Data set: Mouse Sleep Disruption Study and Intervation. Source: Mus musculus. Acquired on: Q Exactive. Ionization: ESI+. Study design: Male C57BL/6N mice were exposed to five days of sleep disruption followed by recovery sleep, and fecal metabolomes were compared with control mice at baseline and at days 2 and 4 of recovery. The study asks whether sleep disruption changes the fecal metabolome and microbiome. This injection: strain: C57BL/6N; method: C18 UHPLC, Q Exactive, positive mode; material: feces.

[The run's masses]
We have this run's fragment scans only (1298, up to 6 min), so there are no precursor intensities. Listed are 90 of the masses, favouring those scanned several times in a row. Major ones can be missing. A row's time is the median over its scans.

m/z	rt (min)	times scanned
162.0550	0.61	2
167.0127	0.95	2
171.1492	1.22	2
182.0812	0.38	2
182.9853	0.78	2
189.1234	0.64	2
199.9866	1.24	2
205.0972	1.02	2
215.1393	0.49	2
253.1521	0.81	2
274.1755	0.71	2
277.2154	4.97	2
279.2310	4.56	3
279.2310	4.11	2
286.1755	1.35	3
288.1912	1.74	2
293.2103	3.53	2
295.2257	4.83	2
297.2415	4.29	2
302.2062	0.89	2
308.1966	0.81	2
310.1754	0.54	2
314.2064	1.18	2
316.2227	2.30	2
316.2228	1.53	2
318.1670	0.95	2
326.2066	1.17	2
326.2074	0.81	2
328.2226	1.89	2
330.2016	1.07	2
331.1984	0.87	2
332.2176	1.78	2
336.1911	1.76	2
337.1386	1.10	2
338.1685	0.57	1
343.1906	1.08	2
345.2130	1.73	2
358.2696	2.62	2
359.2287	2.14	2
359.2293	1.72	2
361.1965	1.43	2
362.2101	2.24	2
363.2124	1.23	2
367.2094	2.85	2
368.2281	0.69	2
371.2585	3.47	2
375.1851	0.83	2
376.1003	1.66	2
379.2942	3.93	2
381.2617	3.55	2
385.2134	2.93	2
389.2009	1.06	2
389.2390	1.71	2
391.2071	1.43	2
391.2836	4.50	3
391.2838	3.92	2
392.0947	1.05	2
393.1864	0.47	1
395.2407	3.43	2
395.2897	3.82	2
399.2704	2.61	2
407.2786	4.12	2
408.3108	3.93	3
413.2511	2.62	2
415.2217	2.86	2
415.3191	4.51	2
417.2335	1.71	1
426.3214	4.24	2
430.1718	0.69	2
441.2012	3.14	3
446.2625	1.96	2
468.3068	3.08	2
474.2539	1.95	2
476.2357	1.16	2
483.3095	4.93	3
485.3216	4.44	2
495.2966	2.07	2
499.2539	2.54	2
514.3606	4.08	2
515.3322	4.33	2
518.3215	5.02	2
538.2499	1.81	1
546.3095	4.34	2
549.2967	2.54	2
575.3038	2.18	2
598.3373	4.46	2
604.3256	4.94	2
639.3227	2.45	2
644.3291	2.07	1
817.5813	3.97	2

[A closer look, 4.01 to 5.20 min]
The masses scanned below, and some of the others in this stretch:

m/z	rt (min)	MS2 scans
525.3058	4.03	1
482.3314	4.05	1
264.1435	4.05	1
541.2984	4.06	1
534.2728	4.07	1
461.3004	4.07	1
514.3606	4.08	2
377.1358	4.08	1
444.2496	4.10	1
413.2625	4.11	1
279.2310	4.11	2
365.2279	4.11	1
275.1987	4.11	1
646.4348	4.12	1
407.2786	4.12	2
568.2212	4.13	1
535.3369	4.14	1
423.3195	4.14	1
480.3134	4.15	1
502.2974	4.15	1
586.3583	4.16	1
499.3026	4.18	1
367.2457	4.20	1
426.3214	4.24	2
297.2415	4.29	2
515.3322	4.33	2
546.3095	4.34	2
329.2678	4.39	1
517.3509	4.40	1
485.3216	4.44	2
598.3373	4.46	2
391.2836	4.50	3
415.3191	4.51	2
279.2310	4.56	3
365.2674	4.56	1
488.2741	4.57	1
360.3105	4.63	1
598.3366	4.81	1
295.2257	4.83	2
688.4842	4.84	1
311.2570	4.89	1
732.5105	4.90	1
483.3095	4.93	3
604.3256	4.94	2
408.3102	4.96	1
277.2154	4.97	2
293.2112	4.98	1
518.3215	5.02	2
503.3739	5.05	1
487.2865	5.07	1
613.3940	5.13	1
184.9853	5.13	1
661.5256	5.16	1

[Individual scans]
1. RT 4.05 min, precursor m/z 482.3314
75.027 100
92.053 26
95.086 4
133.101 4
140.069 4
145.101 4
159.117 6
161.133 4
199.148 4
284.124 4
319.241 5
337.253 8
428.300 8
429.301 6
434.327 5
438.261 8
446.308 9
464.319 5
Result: [M+H]+ of C27H47NO4S; best candidate, uncertain: CSCCNC(=O)CCC(C)C1CCC2C3C(O)C(O)C4CC(O)CCC4(C)C3CCC12C. Estimated probability 0.56.
Peak formulas, by exact mass: m/z 75.027 C3H7S+; m/z 92.053 C3H10NS+; m/z 133.101 C10H13+; m/z 145.101 C11H13+; m/z 159.117 C12H15+; m/z 161.133 C12H17+; m/z 319.241 C24H31+; m/z 337.253 C24H33O+; m/z 428.300 C27H42NOS+ (loss of 3 H2O); m/z 429.301 C24H45O4S+ (loss of C3H3N); m/z 434.327 C26H44NO4+ (loss of CH4S); m/z 446.308 C27H44NO2S+ (loss of 2 H2O); m/z 464.319 C27H46NO3S+ (loss of H2O)
Possible structures for C27H47NO4S [M+H]+ (probability): CSCCNC(=O)CCC(C)C1CCC2C3C(O)C(O)C4CC(O)CCC4(C)C3CCC12C: 56%; CSCCNC(=O)CCC(C)C1CCC2C3C(O)CC4CC(O)CCC4(C)C3CC(O)C12C: 17%; other: 27%

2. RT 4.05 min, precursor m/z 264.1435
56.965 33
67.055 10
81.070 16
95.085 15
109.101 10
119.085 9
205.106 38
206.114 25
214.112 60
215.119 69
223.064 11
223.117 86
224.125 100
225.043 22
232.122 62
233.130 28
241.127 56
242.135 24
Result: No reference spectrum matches. No formula scored well. By mass alone: 119.085 C9H11+, 109.101 C8H13+, 95.085 C7H11+, 81.070 C6H9+, 67.055 C5H7+.

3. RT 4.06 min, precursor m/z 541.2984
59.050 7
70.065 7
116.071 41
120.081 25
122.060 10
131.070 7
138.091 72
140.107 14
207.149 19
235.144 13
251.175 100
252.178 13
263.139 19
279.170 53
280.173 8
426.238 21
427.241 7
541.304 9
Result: C29H41N4O6+; most likely C29H40N4O6 as [M+H]+. No structure assigned. Estimated probability 0.74.
Peak formulas, by exact mass: m/z 59.050 C3H7O+; m/z 70.065 C4H8N+; m/z 116.071 C5H10NO2+; m/z 120.081 C8H10N+; m/z 122.060 C7H8NO+; m/z 131.070 C6H11O3+; m/z 138.091 C8H12NO+; m/z 140.107 C8H14NO+; m/z 207.149 C12H19N2O+; m/z 235.144 C13H19N2O2+; m/z 251.175 C14H23N2O2+; m/z 263.139 C14H19N2O3+; m/z 279.170 C15H23N2O3+; m/z 426.238 C24H32N3O4+ (loss of C5H9NO2); m/z 541.304 C29H41N4O6+ (precursor)

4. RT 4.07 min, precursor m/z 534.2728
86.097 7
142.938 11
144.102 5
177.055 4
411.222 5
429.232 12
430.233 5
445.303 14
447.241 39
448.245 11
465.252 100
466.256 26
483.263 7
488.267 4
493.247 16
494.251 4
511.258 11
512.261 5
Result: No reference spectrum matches. Formula candidates: C29H41KN3O4+, score 0.72; C25H44NO9S+, score 0.22. If right, neutral C29H41N3O4, [M+K]+. If C29H41KN3O4+: fragment formulas: 493.247 C27H38KN2O4+, 465.252 C26H38KN2O3+, 447.241 C26H36KN2O2+, 429.232 C26H34KN2O+, 411.222 C26H32KN2+, 177.055 C10H9O3+, 144.102 C7H14NO2+, 86.097 C5H12N+.

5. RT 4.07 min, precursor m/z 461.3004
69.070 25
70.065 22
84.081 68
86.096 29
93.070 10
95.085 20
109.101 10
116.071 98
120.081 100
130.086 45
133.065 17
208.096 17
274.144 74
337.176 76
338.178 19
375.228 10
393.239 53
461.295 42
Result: C26H41N2O5+; most likely C26H40N2O5 as [M+H]+. No structure assigned. Estimated probability 0.70.
Peak formulas, by exact mass: m/z 69.070 C5H9+; m/z 70.065 C4H8N+; m/z 84.081 C5H10N+; m/z 86.096 C5H12N+; m/z 93.070 C7H9+; m/z 95.085 C7H11+; m/z 109.101 C8H13+; m/z 116.071 C5H10NO2+; m/z 120.081 C8H10N+; m/z 130.086 C6H12NO2+; m/z 133.065 C9H9O+; m/z 208.096 C11H14NO3+; m/z 274.144 C16H20NO3+ (loss of C10H21NO2); m/z 337.176 C17H25N2O5+ (loss of C9H16); m/z 375.228 C21H31N2O4+ (loss of C5H10O); m/z 393.239 C21H33N2O5+ (loss of C5H8)
Possible structures for C26H37NO5 [M+NH4]+ (probability): CC=CCCC(CC1OC(=O)C1CCCCCC)OC(=O)C(Cc1ccccc1)NC=O: 12%; other: 88%

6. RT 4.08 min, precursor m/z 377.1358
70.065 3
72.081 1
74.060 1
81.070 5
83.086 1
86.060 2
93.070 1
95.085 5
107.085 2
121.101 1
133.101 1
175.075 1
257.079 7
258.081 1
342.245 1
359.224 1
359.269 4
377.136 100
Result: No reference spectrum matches. No formula scored well. By mass alone: 133.101 C10H13+, 121.101 C9H13+, 107.085 C8H11+, 95.085 C7H11+, 93.070 C7H9+, 86.060 C4H8NO+, 83.086 C6H11+, 81.070 C6H9+, 74.060 C3H8NO+, 72.081 C4H10N+, 70.065 C4H8N+. Possible markers: 70.065 (proline immonium).

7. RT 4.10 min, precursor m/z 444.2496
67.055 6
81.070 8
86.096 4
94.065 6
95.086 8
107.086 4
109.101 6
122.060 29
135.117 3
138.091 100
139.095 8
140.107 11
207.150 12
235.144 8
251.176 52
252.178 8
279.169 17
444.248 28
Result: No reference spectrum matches. Formula candidates: C24H34N3O5+, score 0.21. By mass alone: 109.101 C8H13+, 95.086 C7H11+, 94.065 C6H8N+, 81.070 C6H9+, 67.055 C5H7+.

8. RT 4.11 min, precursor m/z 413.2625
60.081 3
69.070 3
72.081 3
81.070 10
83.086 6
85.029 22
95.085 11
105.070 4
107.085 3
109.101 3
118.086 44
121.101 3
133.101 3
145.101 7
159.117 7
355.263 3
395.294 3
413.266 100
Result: C24H38NaO4+; most likely C24H38O4 as [M+Na]+. No structure assigned. This scan alone may not settle the call. Estimated probability 0.85.
Peak formulas, by exact mass: m/z 69.070 C5H9+; m/z 81.070 C6H9+; m/z 83.086 C6H11+; m/z 85.029 C4H5O2+; m/z 95.085 C7H11+; m/z 105.070 C8H9+; m/z 107.085 C8H11+; m/z 109.101 C8H13+; m/z 121.101 C9H13+; m/z 133.101 C10H13+; m/z 145.101 C11H13+; m/z 159.117 C12H15+; m/z 413.266 C24H38NaO4+ (precursor)
Possible structures for C24H38O4 [M+Na]+ (probability): 3a,7k-chenodeoxy-cholic-acid, CC(CCC(=O)O)C1CCC2C3C(=O)CC4CC(O)CCC4(C)C3CCC12C: 11%; CC(CCC(=O)O)C1CCC2C3CC(=O)C4CC(O)CCC4(C)C3CCC12C: 5%; other: 84%

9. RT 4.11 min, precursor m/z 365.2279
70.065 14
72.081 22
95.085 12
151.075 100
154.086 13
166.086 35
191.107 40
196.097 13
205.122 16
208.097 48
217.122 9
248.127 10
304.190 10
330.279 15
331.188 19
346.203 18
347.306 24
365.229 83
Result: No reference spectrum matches. No formula scored well. By mass alone: 95.085 C7H11+, 72.081 C4H10N+, 70.065 C4H8N+.

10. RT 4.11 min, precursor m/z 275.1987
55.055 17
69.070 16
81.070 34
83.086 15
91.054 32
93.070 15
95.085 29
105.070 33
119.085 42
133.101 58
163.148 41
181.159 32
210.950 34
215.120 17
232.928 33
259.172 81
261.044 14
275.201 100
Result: Ion formula C18H27O2+; adduct and structure open. Estimated probability 1.00.
Peak formulas, by exact mass: m/z 55.055 C4H7+; m/z 69.070 C5H9+; m/z 81.070 C6H9+ (loss of C12H18O2); m/z 83.086 C6H11+ (loss of C12H16O2); m/z 91.054 C7H7+ (loss of C11H20O2); m/z 93.070 C7H9+ (loss of C11H18O2); m/z 95.085 C7H11+ (loss of C11H16O2); m/z 105.070 C8H9+ (loss of C10H18O2); m/z 119.085 C9H11+ (loss of C9H16O2); m/z 133.101 C10H13+ (loss of C8H14O2); m/z 163.148 C12H19+ (loss of C6H8O2); m/z 181.159 C12H21O+ (loss of C6H6O); m/z 275.201 C18H27O2+ (precursor)

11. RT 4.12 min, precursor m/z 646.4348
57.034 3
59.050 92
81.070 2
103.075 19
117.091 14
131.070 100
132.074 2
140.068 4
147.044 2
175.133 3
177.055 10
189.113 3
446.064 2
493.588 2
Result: Ion formula probably C30H64NO13+. Estimated probability 0.72.
Peak formulas, by exact mass: m/z 59.050 C3H7O+; m/z 103.075 C5H11O2+; m/z 117.091 C6H13O2+; m/z 131.070 C6H11O3+; m/z 177.055 C10H9O3+

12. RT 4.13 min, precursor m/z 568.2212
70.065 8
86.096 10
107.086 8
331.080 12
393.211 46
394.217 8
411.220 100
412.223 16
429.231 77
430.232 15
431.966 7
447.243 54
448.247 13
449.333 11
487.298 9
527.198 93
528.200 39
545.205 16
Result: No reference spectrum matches. Formula candidates: C27H38NO10S+, score 0.15. By mass alone: 107.086 C8H11+, 86.096 C5H12N+, 70.065 C4H8N+.

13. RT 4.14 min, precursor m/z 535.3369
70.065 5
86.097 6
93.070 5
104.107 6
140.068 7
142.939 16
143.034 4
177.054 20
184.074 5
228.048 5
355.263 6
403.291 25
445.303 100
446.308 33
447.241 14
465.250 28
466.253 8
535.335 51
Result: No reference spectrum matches. No formula scored well. By mass alone: 104.107 C5H14NO+, 86.097 C5H12N+, 70.065 C4H8N+.

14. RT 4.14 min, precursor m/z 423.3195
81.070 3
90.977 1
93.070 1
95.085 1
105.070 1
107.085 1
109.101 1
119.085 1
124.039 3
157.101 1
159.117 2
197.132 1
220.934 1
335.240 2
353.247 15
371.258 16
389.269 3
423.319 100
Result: Ion formula probably C24H43N2O4+. This scan alone may not settle the call.

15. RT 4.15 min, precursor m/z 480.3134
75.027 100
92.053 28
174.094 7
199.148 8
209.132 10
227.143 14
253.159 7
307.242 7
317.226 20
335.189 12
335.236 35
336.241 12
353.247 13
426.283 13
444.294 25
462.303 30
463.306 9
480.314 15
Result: Tentatively CSCCNC(=O)CCC(C)C1CCC2C3C(=O)CC4CC(O)CCC4(C)C3CC(O)C12C or a related isomer (C27H45NO4S, [M+H]+). Estimated probability 0.52.
Peak formulas, by exact mass: m/z 75.027 C3H7S+; m/z 92.053 C3H10NS+; m/z 174.094 C8H16NOS+; m/z 199.148 C15H19+; m/z 209.132 C16H17+; m/z 227.143 C16H19O+; m/z 253.159 C18H21O+; m/z 317.226 C24H29+; m/z 335.189 C19H29NO2S+•; m/z 335.236 C24H31O+; m/z 353.247 C24H33O2+; m/z 426.283 C27H40NOS+ (loss of 3 H2O); m/z 444.294 C27H42NO2S+ (loss of 2 H2O); m/z 462.303 C27H44NO3S+ (loss of H2O); m/z 480.314 C27H46NO4S+ (precursor)
Possible structures for C27H45NO4S [M+H]+ (probability): CSCCNC(=O)CCC(C)C1CCC2C3C(=O)CC4CC(O)CCC4(C)C3CC(O)C12C: 32%; other: 68%

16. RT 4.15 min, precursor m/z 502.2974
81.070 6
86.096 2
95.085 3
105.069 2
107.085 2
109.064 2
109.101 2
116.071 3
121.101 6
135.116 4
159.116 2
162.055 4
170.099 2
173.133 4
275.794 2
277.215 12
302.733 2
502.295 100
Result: Comes out with scan 15, and the two masses fit one molecule, C27H45NO4S, as [M+H]+ there and [M+Na]+ here. That would make the ion C27H45NNaO4S+.
Peak formulas, by exact mass: m/z 81.070 C6H9+; m/z 86.096 C5H12N+; m/z 95.085 C7H11+; m/z 105.069 C8H9+; m/z 107.085 C8H11+; m/z 109.064 C7H9O+; m/z 109.101 C8H13+; m/z 116.071 C5H10NO2+; m/z 121.101 C9H13+; m/z 135.116 C10H15+; m/z 159.116 C12H15+; m/z 162.055 C9H8NO2+; m/z 170.099 C9H16NS+; m/z 173.133 C13H17+; m/z 502.295 C27H45NNaO4S+ (precursor)

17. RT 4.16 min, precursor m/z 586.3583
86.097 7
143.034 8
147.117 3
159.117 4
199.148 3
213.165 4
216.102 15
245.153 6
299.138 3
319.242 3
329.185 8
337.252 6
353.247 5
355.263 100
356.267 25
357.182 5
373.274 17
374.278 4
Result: C30H52NO10+; most likely C30H48O10 as [M+NH4]+. No structure assigned. Much of the strong signal is not assigned to this ion.

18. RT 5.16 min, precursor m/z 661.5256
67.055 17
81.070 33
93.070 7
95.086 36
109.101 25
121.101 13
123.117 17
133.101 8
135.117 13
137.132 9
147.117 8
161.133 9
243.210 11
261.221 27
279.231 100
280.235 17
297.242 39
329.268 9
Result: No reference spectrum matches. Formula candidates: C37H73O9+, score 0.55; C36H74N2O6P+, score 0.14. If right, neutral C37H72O9, [M+H]+. If C37H73O9+: assigned ions: 329.268 C19H37O4+, 297.242 C18H33O3+, 279.231 C18H31O2+, 261.221 C18H29O+, 243.210 C18H27+, 161.133 C12H17+, 147.117 C11H15+, 137.132 C10H17+, 135.117 C10H15+, 133.101 C10H13+, 123.117 C9H15+, 121.101 C9H13+, 109.101 C8H13+, 95.086 C7H11+, 93.070 C7H9+, 81.070 C6H9+, 67.055 C5H7+.

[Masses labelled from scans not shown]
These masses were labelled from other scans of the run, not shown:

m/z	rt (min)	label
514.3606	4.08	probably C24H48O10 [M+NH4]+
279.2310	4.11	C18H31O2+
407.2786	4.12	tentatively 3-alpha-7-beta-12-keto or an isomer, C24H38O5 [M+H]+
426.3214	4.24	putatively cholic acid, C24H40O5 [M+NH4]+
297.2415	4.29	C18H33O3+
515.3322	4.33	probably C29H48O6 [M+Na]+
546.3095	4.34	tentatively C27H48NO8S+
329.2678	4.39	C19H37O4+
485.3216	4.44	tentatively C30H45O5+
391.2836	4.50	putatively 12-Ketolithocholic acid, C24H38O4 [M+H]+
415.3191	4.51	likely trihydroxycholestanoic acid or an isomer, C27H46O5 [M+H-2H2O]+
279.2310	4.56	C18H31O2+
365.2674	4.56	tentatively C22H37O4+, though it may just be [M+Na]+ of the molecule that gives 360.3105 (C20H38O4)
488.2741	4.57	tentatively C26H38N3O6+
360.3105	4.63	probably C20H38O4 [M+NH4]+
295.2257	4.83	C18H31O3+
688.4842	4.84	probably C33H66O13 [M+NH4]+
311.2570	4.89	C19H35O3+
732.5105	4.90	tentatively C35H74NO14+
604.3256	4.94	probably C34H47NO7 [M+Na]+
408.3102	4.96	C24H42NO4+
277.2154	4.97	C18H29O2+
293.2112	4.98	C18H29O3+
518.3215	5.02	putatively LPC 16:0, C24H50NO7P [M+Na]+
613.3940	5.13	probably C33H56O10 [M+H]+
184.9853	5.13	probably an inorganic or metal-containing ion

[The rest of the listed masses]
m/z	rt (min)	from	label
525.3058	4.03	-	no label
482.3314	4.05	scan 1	tentatively CSCCNC(=O)CCC(C)C1CCC2C3C(O)C(O)C4CC(O)CCC4(C)C3CCC12C, C27H47NO4S [M+H]+
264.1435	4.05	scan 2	no label
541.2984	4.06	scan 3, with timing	probably C29H40N4O6 [M+H]+, though it may just be [M+2Na-H]+ of the molecule that gives 514.3606 (C24H48O10)
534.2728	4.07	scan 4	no label
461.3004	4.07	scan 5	probably C26H40N2O5 [M+H]+
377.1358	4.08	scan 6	no label
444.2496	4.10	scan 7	no label
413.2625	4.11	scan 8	probably C24H38O4 [M+Na]+
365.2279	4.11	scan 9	no label
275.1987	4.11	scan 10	C18H27O2+
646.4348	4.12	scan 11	tentatively C30H64NO13+
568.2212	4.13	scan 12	no label
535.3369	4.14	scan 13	no label
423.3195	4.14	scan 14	tentatively C24H43N2O4+
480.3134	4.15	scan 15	tentatively CSCCNC(=O)CCC(C)C1CCC2C3C(=O)CC4CC(O)CCC4(C)C3CC(O)C12C or an isomer, C27H45NO4S [M+H]+
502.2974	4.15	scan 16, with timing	probably [M+Na]+ of the molecule that gives 480.3134 (C27H45NO4S)
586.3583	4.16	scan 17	probably C30H48O10 [M+NH4]+ (the spectrum may be mixed)
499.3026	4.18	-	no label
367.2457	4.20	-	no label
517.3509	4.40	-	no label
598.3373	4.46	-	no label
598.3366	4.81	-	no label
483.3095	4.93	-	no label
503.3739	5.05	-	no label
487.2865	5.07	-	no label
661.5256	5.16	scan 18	no label

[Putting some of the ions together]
- At 4.15 min, 2 masses probably come from one molecule, tentatively CSCCNC(=O)CCC(C)C1CCC2C3C(=O)CC4CC(O)CCC4(C)C3CC(O)C12C or an isomer (C27H45NO4S): 480.3134 [M+H]+ and 502.2974 [M+Na]+.